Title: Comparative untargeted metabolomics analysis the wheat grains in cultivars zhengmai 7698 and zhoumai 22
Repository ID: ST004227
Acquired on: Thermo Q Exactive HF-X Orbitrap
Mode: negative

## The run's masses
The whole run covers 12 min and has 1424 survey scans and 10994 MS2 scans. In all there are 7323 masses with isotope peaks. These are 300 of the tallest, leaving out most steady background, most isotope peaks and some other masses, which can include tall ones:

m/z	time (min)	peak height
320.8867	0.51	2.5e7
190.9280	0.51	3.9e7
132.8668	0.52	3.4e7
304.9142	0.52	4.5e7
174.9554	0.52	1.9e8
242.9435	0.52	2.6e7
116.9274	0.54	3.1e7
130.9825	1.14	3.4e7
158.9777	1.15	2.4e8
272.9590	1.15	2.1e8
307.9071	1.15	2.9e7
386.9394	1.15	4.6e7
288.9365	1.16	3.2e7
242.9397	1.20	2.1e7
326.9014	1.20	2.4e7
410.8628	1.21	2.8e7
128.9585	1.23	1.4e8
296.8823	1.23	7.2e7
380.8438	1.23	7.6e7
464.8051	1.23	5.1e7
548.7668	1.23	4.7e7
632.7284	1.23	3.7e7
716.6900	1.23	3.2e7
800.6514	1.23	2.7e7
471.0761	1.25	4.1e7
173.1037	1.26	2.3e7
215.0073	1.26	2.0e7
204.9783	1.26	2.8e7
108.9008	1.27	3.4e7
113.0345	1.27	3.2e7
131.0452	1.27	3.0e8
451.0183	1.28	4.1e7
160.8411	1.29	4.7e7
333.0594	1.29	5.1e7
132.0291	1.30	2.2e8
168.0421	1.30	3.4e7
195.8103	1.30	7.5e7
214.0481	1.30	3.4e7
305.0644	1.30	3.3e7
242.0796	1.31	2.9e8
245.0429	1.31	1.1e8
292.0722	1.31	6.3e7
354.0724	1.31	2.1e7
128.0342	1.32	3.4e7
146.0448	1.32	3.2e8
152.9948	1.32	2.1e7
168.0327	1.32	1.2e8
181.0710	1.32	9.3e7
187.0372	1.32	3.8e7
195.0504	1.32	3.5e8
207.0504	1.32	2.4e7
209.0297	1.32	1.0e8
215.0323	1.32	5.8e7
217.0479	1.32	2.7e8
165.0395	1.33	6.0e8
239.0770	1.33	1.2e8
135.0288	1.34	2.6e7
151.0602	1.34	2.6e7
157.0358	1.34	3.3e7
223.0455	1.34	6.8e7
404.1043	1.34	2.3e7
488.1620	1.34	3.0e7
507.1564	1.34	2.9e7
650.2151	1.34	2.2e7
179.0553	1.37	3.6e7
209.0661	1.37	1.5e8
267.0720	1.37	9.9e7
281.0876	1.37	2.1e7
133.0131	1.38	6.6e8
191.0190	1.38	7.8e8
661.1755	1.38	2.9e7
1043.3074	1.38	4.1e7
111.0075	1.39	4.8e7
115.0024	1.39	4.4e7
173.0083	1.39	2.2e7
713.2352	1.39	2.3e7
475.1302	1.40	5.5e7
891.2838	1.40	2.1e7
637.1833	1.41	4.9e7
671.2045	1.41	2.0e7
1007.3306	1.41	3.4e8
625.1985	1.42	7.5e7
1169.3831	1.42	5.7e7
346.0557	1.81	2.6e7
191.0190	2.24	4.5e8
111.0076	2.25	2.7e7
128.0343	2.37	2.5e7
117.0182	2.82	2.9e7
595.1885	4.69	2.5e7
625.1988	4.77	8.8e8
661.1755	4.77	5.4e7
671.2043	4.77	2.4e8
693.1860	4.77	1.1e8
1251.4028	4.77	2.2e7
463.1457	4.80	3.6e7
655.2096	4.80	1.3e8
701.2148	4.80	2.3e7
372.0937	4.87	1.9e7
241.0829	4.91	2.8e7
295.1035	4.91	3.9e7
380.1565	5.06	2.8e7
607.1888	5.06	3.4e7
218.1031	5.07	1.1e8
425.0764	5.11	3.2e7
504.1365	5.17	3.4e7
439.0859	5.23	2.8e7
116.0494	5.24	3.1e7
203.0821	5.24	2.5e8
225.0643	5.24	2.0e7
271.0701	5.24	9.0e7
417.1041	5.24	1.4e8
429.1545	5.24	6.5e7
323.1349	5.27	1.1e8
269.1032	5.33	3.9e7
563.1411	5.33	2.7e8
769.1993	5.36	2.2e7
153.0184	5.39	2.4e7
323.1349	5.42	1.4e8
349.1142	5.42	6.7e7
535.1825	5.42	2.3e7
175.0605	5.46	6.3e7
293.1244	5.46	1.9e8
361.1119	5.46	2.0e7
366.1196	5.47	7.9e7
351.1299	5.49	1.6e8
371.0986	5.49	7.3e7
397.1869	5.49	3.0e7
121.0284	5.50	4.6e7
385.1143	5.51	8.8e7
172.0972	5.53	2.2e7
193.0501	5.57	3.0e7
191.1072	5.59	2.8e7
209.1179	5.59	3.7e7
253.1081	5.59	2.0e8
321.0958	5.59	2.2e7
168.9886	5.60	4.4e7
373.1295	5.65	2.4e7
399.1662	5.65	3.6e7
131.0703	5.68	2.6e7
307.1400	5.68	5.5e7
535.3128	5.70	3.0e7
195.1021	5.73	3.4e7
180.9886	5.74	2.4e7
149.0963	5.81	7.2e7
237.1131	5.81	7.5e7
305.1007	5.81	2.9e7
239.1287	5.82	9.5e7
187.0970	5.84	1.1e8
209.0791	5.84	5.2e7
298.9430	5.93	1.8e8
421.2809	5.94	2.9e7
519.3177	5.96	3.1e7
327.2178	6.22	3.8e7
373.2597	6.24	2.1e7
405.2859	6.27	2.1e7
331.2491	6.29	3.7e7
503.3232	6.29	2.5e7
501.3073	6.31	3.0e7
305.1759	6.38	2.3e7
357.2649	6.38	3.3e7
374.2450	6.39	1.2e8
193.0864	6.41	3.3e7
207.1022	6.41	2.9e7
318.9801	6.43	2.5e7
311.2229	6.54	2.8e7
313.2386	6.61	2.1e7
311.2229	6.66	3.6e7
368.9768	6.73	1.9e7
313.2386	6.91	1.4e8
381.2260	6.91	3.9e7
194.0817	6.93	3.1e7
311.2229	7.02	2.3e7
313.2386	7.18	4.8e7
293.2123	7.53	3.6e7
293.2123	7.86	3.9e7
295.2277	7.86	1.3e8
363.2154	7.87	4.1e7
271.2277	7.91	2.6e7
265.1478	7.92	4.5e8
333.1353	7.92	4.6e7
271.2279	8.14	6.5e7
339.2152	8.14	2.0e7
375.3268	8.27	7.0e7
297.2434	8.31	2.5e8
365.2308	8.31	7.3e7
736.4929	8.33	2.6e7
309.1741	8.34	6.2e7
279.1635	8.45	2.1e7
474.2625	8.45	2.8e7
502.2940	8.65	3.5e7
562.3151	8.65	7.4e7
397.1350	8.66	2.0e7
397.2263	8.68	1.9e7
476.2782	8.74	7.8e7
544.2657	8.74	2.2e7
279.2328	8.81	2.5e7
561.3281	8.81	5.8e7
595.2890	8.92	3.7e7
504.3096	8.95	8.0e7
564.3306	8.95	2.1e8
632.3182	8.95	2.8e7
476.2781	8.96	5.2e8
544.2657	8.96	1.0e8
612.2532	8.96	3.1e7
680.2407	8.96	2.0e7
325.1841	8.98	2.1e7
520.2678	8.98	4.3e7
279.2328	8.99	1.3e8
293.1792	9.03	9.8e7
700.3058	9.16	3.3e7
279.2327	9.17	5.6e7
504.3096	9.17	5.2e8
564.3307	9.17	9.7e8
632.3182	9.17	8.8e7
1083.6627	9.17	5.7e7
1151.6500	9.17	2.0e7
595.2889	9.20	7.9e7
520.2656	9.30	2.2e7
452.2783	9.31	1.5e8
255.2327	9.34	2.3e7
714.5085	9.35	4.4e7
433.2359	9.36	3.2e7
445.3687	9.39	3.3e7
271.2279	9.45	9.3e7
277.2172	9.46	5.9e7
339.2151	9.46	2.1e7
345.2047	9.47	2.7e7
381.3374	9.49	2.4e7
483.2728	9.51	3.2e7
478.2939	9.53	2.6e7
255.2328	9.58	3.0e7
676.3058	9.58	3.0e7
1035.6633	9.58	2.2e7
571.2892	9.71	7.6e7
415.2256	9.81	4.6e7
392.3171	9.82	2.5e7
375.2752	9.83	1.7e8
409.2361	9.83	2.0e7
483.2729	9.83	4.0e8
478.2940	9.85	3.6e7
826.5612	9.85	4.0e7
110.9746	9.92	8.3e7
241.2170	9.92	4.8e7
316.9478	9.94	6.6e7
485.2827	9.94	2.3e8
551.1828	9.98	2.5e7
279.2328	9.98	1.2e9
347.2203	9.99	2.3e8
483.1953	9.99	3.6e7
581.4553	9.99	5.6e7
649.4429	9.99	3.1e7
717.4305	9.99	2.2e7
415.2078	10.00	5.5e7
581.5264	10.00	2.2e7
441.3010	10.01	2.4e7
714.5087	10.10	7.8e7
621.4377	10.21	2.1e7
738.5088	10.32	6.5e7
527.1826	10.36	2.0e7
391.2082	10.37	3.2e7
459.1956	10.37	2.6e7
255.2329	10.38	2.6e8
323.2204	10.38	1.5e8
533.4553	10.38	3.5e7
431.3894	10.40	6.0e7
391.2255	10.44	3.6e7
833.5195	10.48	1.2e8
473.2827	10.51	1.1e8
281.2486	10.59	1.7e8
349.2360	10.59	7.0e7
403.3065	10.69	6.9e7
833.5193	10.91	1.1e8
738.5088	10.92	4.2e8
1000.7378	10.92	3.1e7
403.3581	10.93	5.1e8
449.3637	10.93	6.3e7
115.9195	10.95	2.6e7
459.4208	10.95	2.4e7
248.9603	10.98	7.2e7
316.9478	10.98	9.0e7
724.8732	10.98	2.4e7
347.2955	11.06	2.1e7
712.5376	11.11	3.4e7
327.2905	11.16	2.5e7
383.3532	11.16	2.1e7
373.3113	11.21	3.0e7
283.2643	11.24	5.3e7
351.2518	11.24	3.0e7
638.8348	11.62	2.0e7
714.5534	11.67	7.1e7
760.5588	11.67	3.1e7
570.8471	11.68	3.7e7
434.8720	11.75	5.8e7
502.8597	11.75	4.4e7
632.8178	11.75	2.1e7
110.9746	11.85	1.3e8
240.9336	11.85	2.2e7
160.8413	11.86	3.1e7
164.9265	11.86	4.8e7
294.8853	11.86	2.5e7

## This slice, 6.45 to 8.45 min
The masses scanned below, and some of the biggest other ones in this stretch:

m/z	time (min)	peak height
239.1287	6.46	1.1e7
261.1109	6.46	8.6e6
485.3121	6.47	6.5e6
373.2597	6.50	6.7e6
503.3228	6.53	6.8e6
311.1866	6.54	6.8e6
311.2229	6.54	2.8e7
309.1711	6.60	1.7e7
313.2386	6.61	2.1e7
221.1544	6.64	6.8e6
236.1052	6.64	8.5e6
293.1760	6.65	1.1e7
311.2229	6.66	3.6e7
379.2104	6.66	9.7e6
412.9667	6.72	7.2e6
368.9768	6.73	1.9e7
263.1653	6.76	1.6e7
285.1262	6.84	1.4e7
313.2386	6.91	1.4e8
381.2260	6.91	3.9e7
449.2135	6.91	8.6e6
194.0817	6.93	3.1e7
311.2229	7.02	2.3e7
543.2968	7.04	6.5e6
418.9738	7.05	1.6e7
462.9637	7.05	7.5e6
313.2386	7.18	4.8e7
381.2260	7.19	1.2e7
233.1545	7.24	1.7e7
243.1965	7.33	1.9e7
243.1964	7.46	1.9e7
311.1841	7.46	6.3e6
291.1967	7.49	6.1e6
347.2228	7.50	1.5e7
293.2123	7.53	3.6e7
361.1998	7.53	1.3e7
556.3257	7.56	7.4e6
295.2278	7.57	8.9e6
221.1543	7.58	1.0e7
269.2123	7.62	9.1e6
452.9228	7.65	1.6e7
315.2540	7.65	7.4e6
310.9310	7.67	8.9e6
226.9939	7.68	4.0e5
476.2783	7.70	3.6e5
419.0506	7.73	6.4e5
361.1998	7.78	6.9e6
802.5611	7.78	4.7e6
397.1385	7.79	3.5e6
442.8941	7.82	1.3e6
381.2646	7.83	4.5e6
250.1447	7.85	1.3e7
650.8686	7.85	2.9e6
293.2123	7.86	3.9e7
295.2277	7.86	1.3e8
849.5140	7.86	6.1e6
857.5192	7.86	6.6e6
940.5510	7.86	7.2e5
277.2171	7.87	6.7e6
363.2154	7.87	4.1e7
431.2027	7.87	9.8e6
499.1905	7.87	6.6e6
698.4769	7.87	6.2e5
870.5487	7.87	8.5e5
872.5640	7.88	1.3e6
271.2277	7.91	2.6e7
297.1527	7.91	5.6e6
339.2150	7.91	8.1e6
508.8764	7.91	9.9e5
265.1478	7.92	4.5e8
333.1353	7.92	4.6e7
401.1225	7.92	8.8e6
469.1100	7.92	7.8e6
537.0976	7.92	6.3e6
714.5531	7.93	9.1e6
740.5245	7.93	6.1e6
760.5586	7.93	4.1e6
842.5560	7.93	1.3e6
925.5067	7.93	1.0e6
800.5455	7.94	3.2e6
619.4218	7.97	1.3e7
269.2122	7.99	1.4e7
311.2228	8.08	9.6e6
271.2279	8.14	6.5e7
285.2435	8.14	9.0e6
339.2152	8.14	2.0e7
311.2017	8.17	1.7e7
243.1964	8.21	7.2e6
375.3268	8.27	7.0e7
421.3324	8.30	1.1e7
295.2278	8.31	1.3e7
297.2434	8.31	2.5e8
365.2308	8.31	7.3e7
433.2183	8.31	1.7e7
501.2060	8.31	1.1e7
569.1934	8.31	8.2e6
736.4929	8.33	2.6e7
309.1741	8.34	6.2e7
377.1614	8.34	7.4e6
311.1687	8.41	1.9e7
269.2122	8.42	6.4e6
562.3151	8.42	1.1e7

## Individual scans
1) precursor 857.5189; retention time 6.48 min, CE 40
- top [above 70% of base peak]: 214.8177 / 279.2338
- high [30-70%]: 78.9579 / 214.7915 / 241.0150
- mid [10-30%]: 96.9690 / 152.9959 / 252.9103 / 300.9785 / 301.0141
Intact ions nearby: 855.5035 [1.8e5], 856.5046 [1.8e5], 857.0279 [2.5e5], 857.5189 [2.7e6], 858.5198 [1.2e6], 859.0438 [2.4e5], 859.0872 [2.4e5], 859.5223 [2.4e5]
Tentative composition C45H78O13P-.

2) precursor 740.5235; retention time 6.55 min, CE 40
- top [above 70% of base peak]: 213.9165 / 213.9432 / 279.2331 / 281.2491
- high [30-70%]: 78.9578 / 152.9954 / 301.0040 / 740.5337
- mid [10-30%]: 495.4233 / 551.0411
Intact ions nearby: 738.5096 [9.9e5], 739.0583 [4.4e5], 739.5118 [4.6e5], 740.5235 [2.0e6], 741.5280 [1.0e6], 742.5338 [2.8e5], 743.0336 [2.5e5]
Tentative composition C41H75NO8P-.

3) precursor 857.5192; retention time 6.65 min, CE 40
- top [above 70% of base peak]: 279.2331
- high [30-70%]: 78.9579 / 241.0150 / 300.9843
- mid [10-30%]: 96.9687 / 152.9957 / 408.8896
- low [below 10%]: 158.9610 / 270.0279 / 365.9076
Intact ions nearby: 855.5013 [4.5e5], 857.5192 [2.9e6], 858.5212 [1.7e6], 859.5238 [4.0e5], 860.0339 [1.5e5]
Tentative composition C45H78O13P-. This scan alone may not settle the call.

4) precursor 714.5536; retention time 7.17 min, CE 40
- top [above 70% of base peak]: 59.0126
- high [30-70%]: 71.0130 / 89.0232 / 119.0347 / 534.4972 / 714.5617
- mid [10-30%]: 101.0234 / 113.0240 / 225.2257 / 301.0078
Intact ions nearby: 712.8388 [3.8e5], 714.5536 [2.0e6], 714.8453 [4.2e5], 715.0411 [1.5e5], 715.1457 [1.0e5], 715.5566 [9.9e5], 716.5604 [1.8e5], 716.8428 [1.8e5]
Tentatively the lipid HexCer 34:1;O3 (C40H77NO9, [M-H]-). This scan alone may not settle the call. Estimated probability 0.69.
Annotated peaks:
119.0347 C4H7O4-
113.0240 C5H5O3-
101.0234 C4H5O3-
89.0232 C3H5O3-
71.0130 C3H3O2-
59.0126 C2H3O2-

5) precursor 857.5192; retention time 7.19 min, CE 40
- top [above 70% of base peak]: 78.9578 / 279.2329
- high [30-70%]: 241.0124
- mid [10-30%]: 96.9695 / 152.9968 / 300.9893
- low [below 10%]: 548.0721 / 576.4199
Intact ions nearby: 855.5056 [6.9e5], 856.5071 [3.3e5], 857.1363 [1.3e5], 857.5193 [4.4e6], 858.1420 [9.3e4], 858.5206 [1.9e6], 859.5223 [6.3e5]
Ion formula C45H78O13P-; adduct and structure open. Estimated probability 0.99. Class: Glycerophospholipids.
Annotated peaks:
96.9695 H2O4P-
78.9578 O3P-

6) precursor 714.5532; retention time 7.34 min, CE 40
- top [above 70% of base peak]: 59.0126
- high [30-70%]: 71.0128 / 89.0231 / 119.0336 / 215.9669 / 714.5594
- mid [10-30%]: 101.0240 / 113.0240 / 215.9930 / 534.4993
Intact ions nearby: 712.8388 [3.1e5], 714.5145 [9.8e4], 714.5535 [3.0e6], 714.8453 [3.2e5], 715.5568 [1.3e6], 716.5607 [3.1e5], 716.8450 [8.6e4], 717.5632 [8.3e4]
Ion C40H76NO9-, likely [M-H]- of C40H77NO9; structure open. Estimated probability 0.88.
Annotated peaks:
534.4993 C38H64N-
119.0336 C4H7O4-
113.0240 C5H5O3-
101.0240 C4H5O3-
89.0231 C3H5O3-
71.0128 C3H3O2-
59.0126 C2H3O2-

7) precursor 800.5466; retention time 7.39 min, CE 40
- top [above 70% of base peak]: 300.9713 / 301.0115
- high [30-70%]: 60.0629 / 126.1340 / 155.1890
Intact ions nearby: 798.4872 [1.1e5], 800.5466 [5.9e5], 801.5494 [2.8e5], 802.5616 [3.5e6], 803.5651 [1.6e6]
Ion formula C43H79NO10P-; adduct and structure open. This scan alone may not settle the call. Much of the strong signal is not assigned to this ion.

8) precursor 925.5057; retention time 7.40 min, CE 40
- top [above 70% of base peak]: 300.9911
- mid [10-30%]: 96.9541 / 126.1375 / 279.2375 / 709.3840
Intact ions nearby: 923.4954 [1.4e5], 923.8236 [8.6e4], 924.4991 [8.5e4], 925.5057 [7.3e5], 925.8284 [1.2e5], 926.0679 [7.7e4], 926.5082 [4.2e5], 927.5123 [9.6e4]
Probably PI 36:4, C45H79O13P, as [M-H+HCOONa]-. Another ion of the same compound would help confirm this. Estimated probability 0.78.
Annotated peaks:
709.3840 C32H63NaO13P-
300.9911 C5H11NaO11P-

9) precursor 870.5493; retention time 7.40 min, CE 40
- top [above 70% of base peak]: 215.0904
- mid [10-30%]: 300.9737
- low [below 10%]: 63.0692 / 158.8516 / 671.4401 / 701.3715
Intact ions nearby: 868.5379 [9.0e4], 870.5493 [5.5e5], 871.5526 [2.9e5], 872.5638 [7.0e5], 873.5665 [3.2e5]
Tentatively the lipid PS 38:4 (C44H78NO10P, [M+CH3COO]-). Estimated probability 0.52.
Annotated peaks:
300.9737 C10H6O9P-
215.0904 C10H15O5-

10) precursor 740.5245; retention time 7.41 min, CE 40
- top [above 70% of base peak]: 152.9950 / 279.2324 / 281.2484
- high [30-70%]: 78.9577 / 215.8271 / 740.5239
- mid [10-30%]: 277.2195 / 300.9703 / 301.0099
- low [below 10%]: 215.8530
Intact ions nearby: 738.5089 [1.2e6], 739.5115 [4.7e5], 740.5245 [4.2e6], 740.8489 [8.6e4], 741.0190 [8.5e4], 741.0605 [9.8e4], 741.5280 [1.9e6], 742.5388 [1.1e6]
Ion C41H75NO8P-, likely [M-H]- of C41H76NO8P; structure open. Estimated probability 0.95. Class: Glycerophospholipids.
Annotated peaks:
740.5239 C41H75NO8P- precursor
301.0099 C11H10O8P-
152.9950 C3H6O5P-
78.9577 O3P-

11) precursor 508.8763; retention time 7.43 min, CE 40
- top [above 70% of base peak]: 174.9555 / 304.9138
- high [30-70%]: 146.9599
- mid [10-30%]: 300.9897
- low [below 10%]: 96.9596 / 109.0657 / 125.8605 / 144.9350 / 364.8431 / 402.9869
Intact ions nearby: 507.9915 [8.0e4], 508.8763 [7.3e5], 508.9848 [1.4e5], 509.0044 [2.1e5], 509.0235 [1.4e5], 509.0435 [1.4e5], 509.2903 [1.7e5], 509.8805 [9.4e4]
Likely inorganic or metal-containing ion. Estimated probability 0.80. The spectrum may be mixed.

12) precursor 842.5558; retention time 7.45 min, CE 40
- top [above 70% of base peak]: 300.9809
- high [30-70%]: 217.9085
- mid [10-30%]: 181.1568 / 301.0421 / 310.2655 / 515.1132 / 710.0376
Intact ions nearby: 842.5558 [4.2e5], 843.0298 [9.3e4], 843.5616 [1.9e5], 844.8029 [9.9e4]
Tentative composition C45H81NO11P-.

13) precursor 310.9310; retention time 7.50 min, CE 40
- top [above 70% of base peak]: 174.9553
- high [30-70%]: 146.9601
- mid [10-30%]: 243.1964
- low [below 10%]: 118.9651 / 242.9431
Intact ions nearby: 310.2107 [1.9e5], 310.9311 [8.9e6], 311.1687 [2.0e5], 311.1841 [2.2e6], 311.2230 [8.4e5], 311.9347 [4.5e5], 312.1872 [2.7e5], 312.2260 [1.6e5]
Likely inorganic or metal-containing ion. Estimated probability 0.80.

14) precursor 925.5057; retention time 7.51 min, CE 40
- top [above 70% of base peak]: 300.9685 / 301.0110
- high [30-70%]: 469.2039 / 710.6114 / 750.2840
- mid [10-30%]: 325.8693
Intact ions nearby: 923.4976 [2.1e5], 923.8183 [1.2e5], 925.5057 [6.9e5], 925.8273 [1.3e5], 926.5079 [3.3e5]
Tentative composition C46H79NaO15P-. Another ion of the same compound would help confirm this.

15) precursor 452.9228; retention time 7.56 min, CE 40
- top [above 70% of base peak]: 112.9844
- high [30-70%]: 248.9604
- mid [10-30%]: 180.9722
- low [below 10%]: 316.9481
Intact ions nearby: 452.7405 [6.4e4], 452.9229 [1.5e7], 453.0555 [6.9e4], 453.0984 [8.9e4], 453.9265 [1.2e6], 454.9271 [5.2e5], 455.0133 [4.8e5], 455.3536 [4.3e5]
Likely inorganic or metal-containing ion. Estimated probability 0.80.

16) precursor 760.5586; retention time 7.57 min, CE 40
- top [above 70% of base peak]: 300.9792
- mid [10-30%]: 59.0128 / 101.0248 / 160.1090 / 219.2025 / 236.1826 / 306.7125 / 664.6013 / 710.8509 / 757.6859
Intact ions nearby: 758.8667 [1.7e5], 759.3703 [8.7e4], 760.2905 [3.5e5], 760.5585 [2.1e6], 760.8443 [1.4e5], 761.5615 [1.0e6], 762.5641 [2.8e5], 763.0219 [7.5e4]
This mass peaks at the same time as that of scan 4, and together they fit one molecule, C40H77NO9, as [M-H]- there and [M+HCOO]- here. That would make the ion C41H78NO11-.

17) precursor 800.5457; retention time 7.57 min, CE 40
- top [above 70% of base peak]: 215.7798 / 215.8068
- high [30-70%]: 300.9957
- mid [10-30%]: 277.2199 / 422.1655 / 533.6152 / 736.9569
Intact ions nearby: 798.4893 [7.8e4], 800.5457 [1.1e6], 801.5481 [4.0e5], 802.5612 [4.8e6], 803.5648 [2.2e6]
Tentative composition C43H79NO10P-. Much of the strong signal is not assigned to this ion.

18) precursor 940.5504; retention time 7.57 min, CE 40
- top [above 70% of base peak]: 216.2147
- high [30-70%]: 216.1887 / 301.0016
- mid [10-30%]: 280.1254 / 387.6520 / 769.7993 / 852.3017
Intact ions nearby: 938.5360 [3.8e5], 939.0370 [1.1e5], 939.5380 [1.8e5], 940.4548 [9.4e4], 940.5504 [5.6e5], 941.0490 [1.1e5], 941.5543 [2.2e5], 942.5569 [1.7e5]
Tentative composition C47H82F3NO12P-. Another ion of the same compound would help confirm this.

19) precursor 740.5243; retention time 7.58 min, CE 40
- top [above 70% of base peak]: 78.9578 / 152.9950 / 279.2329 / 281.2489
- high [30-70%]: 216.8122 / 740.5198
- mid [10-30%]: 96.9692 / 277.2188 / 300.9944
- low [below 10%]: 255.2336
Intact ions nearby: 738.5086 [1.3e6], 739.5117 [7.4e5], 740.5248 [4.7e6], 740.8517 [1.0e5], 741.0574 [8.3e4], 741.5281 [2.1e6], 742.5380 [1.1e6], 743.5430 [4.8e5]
Tentative composition C41H75NO8P-.

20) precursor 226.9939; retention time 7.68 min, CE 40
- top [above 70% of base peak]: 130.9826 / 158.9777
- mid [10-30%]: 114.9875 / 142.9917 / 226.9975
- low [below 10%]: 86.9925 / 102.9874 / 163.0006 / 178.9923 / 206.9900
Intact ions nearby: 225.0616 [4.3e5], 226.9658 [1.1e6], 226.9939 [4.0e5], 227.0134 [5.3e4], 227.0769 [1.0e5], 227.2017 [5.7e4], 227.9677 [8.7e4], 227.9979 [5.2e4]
Tentative composition C5H2F7O2-. This spectrum alone may not be enough to confirm it. Much of the strong signal is not assigned to this ion. The spectrum may be mixed.

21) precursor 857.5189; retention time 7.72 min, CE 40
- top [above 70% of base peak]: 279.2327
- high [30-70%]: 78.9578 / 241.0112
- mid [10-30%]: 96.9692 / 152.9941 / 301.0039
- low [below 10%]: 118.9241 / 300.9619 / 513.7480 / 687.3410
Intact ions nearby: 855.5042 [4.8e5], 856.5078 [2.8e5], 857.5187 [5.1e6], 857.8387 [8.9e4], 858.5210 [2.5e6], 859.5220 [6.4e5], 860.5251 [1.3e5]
This mass peaks at the same time as that of scan 8, and together they fit one molecule, C45H79O13P, as [M-H+HCOONa]- there and [M-H]- here. PI 18:2_18:2, C45H79O13P, [M-H]-; phosphatidylinositol by its class-specific fragments. Chain lengths come from the fragments; sn-positions and double-bond positions are open.
Annotated peaks:
152.9941 C3H6O5P-
96.9692 H2O4P-
78.9578 O3P-

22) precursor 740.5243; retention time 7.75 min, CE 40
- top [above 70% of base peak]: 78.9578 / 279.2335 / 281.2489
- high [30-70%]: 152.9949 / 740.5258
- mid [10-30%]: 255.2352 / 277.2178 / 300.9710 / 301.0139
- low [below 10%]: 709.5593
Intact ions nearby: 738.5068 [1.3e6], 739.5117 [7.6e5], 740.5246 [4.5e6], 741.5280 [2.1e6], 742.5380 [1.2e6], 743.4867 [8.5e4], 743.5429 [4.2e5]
Tentative composition C41H75NO8P-. This scan alone may not settle the call.

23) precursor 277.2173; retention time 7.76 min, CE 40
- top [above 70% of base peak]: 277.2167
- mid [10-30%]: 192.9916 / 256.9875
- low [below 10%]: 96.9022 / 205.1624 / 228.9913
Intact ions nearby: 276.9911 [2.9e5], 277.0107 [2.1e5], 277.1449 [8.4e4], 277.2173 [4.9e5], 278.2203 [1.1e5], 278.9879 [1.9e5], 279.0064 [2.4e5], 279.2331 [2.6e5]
Tentative composition C18H29O2-. The spectrum may be mixed.

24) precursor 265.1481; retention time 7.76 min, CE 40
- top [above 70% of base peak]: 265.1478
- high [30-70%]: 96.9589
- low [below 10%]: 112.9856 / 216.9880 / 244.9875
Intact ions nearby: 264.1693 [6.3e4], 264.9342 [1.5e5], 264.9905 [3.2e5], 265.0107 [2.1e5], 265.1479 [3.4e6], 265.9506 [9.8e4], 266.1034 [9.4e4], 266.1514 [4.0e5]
Tentative formulas, best first: C12H25O4S-, score 0.72. The first would be C12H26O4S as [M-H]-.

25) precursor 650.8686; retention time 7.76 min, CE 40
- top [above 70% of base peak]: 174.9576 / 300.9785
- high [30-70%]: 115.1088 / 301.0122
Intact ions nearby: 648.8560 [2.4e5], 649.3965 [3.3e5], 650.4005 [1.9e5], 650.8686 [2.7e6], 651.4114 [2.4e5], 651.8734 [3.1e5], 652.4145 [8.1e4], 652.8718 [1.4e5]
Likely inorganic or metal-containing ion. Estimated probability 0.65.

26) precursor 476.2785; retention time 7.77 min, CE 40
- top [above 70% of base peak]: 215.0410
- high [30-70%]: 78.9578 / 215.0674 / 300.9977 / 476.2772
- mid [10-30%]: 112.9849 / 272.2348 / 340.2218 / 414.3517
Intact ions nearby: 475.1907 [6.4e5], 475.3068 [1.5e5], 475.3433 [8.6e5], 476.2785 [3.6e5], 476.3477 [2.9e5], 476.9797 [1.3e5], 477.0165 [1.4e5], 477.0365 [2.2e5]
Tentative composition C23H43NO7P-. This scan alone may not settle the call. The spectrum may be mixed.

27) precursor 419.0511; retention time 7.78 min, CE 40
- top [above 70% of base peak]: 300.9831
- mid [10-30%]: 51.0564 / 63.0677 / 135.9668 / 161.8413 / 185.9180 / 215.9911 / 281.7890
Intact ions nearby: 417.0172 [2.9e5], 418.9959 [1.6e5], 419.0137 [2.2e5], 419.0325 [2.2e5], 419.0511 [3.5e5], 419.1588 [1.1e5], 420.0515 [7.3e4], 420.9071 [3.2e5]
Likely inorganic or metal-containing ion. Estimated probability 0.65. The spectrum may be mixed.

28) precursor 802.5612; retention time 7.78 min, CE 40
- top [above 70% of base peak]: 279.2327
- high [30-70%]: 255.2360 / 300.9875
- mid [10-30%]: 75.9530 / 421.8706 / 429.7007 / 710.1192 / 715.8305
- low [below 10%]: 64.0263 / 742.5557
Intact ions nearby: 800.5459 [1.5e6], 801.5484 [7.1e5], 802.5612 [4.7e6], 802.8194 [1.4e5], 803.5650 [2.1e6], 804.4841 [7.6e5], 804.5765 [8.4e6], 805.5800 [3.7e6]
Ion formula C43H81NO10P-; adduct and structure open.

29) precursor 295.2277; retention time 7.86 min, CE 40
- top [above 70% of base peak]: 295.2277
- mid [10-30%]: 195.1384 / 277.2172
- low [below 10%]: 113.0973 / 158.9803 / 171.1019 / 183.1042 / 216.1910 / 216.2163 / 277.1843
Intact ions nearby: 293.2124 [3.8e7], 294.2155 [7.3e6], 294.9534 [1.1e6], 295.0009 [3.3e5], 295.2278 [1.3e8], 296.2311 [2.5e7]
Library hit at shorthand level: FA 18:2;O | C18H32O3 | [M-H]-. Belongs to fatty acid.
Annotated peaks:
295.2277 C18H31O3- precursor
195.1384 C12H19O2-
171.1019 C9H15O3-
113.0973 C7H13O-

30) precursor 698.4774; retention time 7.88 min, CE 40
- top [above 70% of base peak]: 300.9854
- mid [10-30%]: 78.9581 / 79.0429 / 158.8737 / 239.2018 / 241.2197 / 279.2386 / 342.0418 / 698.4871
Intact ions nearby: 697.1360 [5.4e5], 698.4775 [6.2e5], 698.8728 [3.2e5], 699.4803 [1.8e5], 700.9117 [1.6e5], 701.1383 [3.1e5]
Tentative composition C38H69NO8P-.

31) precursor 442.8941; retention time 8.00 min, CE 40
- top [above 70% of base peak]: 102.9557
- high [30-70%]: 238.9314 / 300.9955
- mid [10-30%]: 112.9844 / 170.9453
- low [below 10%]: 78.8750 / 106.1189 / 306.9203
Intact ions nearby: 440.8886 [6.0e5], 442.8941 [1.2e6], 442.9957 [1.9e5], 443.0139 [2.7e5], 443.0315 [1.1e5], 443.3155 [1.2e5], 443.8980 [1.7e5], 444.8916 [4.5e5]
Likely inorganic or metal-containing ion. Estimated probability 0.80.

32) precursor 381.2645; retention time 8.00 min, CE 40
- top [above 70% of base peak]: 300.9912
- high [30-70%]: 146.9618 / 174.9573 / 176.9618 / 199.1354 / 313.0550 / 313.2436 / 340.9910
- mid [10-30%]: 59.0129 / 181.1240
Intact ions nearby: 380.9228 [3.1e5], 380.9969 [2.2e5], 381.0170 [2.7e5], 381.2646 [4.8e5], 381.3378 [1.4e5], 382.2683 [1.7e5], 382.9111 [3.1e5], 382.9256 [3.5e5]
Tentative composition C22H37O5-. Much of the strong signal is not assigned to this ion. The spectrum may be mixed.

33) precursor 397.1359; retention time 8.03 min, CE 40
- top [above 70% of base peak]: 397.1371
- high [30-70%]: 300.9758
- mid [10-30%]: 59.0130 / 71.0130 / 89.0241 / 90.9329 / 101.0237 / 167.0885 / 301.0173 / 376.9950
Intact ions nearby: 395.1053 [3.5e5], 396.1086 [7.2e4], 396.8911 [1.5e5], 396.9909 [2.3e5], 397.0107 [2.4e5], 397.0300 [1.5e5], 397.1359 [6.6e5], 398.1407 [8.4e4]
Not annotated. The spectrum may be mixed.

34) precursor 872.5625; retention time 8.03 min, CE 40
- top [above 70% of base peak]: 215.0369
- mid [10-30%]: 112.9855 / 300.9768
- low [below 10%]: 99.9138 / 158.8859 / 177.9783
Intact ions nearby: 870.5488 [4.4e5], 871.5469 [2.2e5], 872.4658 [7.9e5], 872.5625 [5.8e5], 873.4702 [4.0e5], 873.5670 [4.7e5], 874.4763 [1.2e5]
Tentative composition C46H83NO12P-. Another ion of the same compound would help confirm this. Estimated probability 0.58. The spectrum may be mixed.

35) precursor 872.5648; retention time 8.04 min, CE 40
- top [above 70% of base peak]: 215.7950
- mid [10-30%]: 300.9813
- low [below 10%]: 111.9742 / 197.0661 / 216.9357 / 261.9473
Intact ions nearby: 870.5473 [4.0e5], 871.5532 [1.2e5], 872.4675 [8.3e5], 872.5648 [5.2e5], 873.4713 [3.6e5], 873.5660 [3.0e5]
Tentative composition C46H83NO12P-. Another ion of the same compound would help confirm this. Much of the strong signal is not assigned to this ion. The spectrum may be mixed.

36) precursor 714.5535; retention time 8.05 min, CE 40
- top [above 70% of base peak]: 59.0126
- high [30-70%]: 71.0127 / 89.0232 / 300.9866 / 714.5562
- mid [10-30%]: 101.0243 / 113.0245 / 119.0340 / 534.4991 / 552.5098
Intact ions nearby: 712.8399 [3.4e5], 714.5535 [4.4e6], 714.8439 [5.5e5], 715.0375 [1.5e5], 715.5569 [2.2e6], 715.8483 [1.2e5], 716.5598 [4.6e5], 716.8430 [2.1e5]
Ion C40H76NO9-, likely [M-H]- of C40H77NO9; structure open. Estimated probability 0.89.
Annotated peaks:
552.5098 C38H66NO-
534.4991 C38H64N-
119.0340 C4H7O4-
113.0245 C5H5O3-
101.0243 C4H5O3-
89.0232 C3H5O3-
71.0127 C3H3O2-
59.0126 C2H3O2-

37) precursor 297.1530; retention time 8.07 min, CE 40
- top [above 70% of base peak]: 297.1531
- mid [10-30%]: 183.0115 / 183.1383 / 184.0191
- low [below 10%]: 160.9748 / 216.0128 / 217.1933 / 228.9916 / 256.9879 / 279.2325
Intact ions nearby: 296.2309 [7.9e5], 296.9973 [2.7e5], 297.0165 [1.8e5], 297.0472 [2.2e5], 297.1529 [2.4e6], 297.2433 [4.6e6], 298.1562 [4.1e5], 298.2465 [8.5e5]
Tentative formulas, best first: C16H25O3S-, score 0.34. The spectrum may be mixed.

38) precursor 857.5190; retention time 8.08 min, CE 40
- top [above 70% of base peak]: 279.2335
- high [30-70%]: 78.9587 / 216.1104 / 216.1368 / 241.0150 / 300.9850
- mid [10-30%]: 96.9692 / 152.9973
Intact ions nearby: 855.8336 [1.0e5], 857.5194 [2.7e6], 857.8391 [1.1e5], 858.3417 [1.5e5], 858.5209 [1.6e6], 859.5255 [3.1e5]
This mass peaks at the same time as that of scan 8, and the two masses fit one molecule, C45H79O13P, as [M-H+HCOONa]- there and [M-H]- here. The ion is then C45H78O13P-.

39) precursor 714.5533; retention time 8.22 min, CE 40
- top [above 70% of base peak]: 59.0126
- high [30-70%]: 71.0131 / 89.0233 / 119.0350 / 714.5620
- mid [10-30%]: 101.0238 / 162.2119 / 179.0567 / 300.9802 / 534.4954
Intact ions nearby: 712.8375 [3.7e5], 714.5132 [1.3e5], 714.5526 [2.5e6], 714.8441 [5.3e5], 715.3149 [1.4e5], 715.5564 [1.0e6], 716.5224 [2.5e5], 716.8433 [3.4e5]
Ion C40H76NO9-, likely [M-H]- of C40H77NO9; structure open. Estimated probability 0.91.
Annotated peaks:
179.0567 C9H9NO3-•
119.0350 C4H7O4-
101.0238 C4H5O3-
89.0233 C3H5O3-
71.0131 C3H3O2-
59.0126 C2H3O2-

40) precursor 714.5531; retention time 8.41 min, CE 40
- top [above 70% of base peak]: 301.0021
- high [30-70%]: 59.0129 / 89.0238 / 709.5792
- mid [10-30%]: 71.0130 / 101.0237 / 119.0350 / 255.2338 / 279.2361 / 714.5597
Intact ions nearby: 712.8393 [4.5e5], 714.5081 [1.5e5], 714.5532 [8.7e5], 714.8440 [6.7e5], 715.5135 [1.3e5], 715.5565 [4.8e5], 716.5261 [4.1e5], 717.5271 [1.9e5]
Tentative composition C40H76NO9-.

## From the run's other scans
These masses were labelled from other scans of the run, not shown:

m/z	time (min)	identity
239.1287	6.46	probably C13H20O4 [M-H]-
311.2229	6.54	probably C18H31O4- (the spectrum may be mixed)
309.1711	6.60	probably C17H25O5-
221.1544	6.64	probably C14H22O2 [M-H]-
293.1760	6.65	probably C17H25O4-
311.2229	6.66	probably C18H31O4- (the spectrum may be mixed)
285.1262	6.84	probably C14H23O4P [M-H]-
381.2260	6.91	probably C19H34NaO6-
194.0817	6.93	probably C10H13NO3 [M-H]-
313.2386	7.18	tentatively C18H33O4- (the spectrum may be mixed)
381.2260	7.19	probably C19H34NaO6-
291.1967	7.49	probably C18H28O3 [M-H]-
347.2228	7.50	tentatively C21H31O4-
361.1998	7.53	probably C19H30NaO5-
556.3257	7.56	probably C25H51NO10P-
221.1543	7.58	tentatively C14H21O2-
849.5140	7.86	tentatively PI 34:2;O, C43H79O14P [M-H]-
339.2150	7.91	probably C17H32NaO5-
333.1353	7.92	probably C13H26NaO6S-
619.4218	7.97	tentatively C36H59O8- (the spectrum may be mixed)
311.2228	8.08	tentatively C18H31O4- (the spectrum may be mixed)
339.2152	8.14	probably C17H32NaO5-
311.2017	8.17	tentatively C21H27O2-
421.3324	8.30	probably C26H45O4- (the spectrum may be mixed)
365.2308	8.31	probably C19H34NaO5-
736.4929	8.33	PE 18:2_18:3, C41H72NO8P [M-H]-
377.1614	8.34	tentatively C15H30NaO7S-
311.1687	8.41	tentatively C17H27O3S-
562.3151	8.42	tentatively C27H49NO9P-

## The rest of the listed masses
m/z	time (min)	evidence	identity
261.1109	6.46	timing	probably [M+Na-2H]- of the molecule that gives 239.1287 (C13H20O4)
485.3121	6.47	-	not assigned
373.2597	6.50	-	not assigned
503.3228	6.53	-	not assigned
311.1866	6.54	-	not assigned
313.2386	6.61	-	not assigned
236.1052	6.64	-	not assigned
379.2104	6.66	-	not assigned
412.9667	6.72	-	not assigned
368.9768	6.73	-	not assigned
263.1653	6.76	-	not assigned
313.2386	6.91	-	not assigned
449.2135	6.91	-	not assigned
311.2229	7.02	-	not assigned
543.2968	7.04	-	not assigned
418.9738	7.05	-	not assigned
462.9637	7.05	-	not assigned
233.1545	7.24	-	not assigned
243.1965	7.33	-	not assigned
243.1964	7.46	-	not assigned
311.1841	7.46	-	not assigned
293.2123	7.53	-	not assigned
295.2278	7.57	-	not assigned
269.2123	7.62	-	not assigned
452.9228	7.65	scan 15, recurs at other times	probably an inorganic or metal-containing ion (perhaps background, or a peak's tail)
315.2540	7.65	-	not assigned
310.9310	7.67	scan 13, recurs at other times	probably an inorganic or metal-containing ion (perhaps background, or a peak's tail)
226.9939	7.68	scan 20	tentatively C5H2F7O2- (the spectrum may be mixed)
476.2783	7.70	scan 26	tentatively C23H43NO7P- (the spectrum may be mixed)
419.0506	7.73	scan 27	probably an inorganic or metal-containing ion
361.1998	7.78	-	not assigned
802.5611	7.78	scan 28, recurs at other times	probably C43H81NO10P- (perhaps background, or a peak's tail)
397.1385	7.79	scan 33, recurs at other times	not assigned (perhaps background, or a peak's tail)
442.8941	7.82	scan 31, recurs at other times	probably an inorganic or metal-containing ion (perhaps background, or a peak's tail)
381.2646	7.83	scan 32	tentatively C22H37O5- (the spectrum may be mixed)
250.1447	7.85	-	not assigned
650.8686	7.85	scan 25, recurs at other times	probably an inorganic or metal-containing ion (perhaps background, or a peak's tail)
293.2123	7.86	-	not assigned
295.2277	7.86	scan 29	putatively FA 18:2;O, C18H32O3 [M-H]-
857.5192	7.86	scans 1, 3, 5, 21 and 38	PI 18:2_18:2, C45H79O13P [M-H]-
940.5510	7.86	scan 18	tentatively C47H82F3NO12P-
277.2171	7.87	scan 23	tentatively C18H29O2- (the spectrum may be mixed)
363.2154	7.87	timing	probably [M-H+HCOONa]- of the molecule that gives 295.2277 (putatively FA 18:2;O)
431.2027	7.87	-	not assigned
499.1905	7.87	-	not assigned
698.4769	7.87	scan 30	tentatively C38H69NO8P-
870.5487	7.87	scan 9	tentatively PS 38:4, C44H78NO10P [M+CH3COO]-
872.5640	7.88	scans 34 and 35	tentatively C46H83NO12P- (the spectrum may be mixed)
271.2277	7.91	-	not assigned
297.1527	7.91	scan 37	not assigned
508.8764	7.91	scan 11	probably an inorganic or metal-containing ion
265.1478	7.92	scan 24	not assigned
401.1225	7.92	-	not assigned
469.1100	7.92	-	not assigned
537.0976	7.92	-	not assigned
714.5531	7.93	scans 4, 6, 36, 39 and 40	tentatively HexCer 34:1;O3, C40H77NO9 [M-H]-
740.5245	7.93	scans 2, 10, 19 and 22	probably C41H76NO8P [M-H]-
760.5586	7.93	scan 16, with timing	probably [M+HCOO]- of the molecule that gives 714.5531 (tentatively HexCer 34:1;O3)
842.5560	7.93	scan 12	tentatively C45H81NO11P-
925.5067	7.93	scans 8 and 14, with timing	probably [M-H+HCOONa]- of the molecule that gives 857.5192 (PI 18:2_18:2)
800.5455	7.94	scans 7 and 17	probably C43H79NO10P- (the spectrum may be mixed)
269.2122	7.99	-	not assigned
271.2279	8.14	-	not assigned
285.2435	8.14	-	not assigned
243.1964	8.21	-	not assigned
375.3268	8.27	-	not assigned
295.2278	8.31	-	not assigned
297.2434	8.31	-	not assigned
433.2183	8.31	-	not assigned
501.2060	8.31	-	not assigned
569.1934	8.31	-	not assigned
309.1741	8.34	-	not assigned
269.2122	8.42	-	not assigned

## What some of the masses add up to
- At 6.46 min, 2 masses probably come from one molecule, C13H20O4: 239.1287 [M-H]- and 261.1109 [M+Na-2H]-.
- At 7.86 min, 2 masses probably come from one molecule, putatively FA 18:2;O (C18H32O3): 295.2277 [M-H]- and 363.2154 [M-H+HCOONa]-.
- At 7.86 min, 2 masses probably come from one molecule, PI 18:2_18:2 (C45H79O13P): 857.5192 [M-H]- and 925.5067 [M-H+HCOONa]-.
- At 7.93 min, 2 masses probably come from one molecule, tentatively HexCer 34:1;O3 (C40H77NO9): 714.5531 [M-H]- and 760.5586 [M+HCOO]-.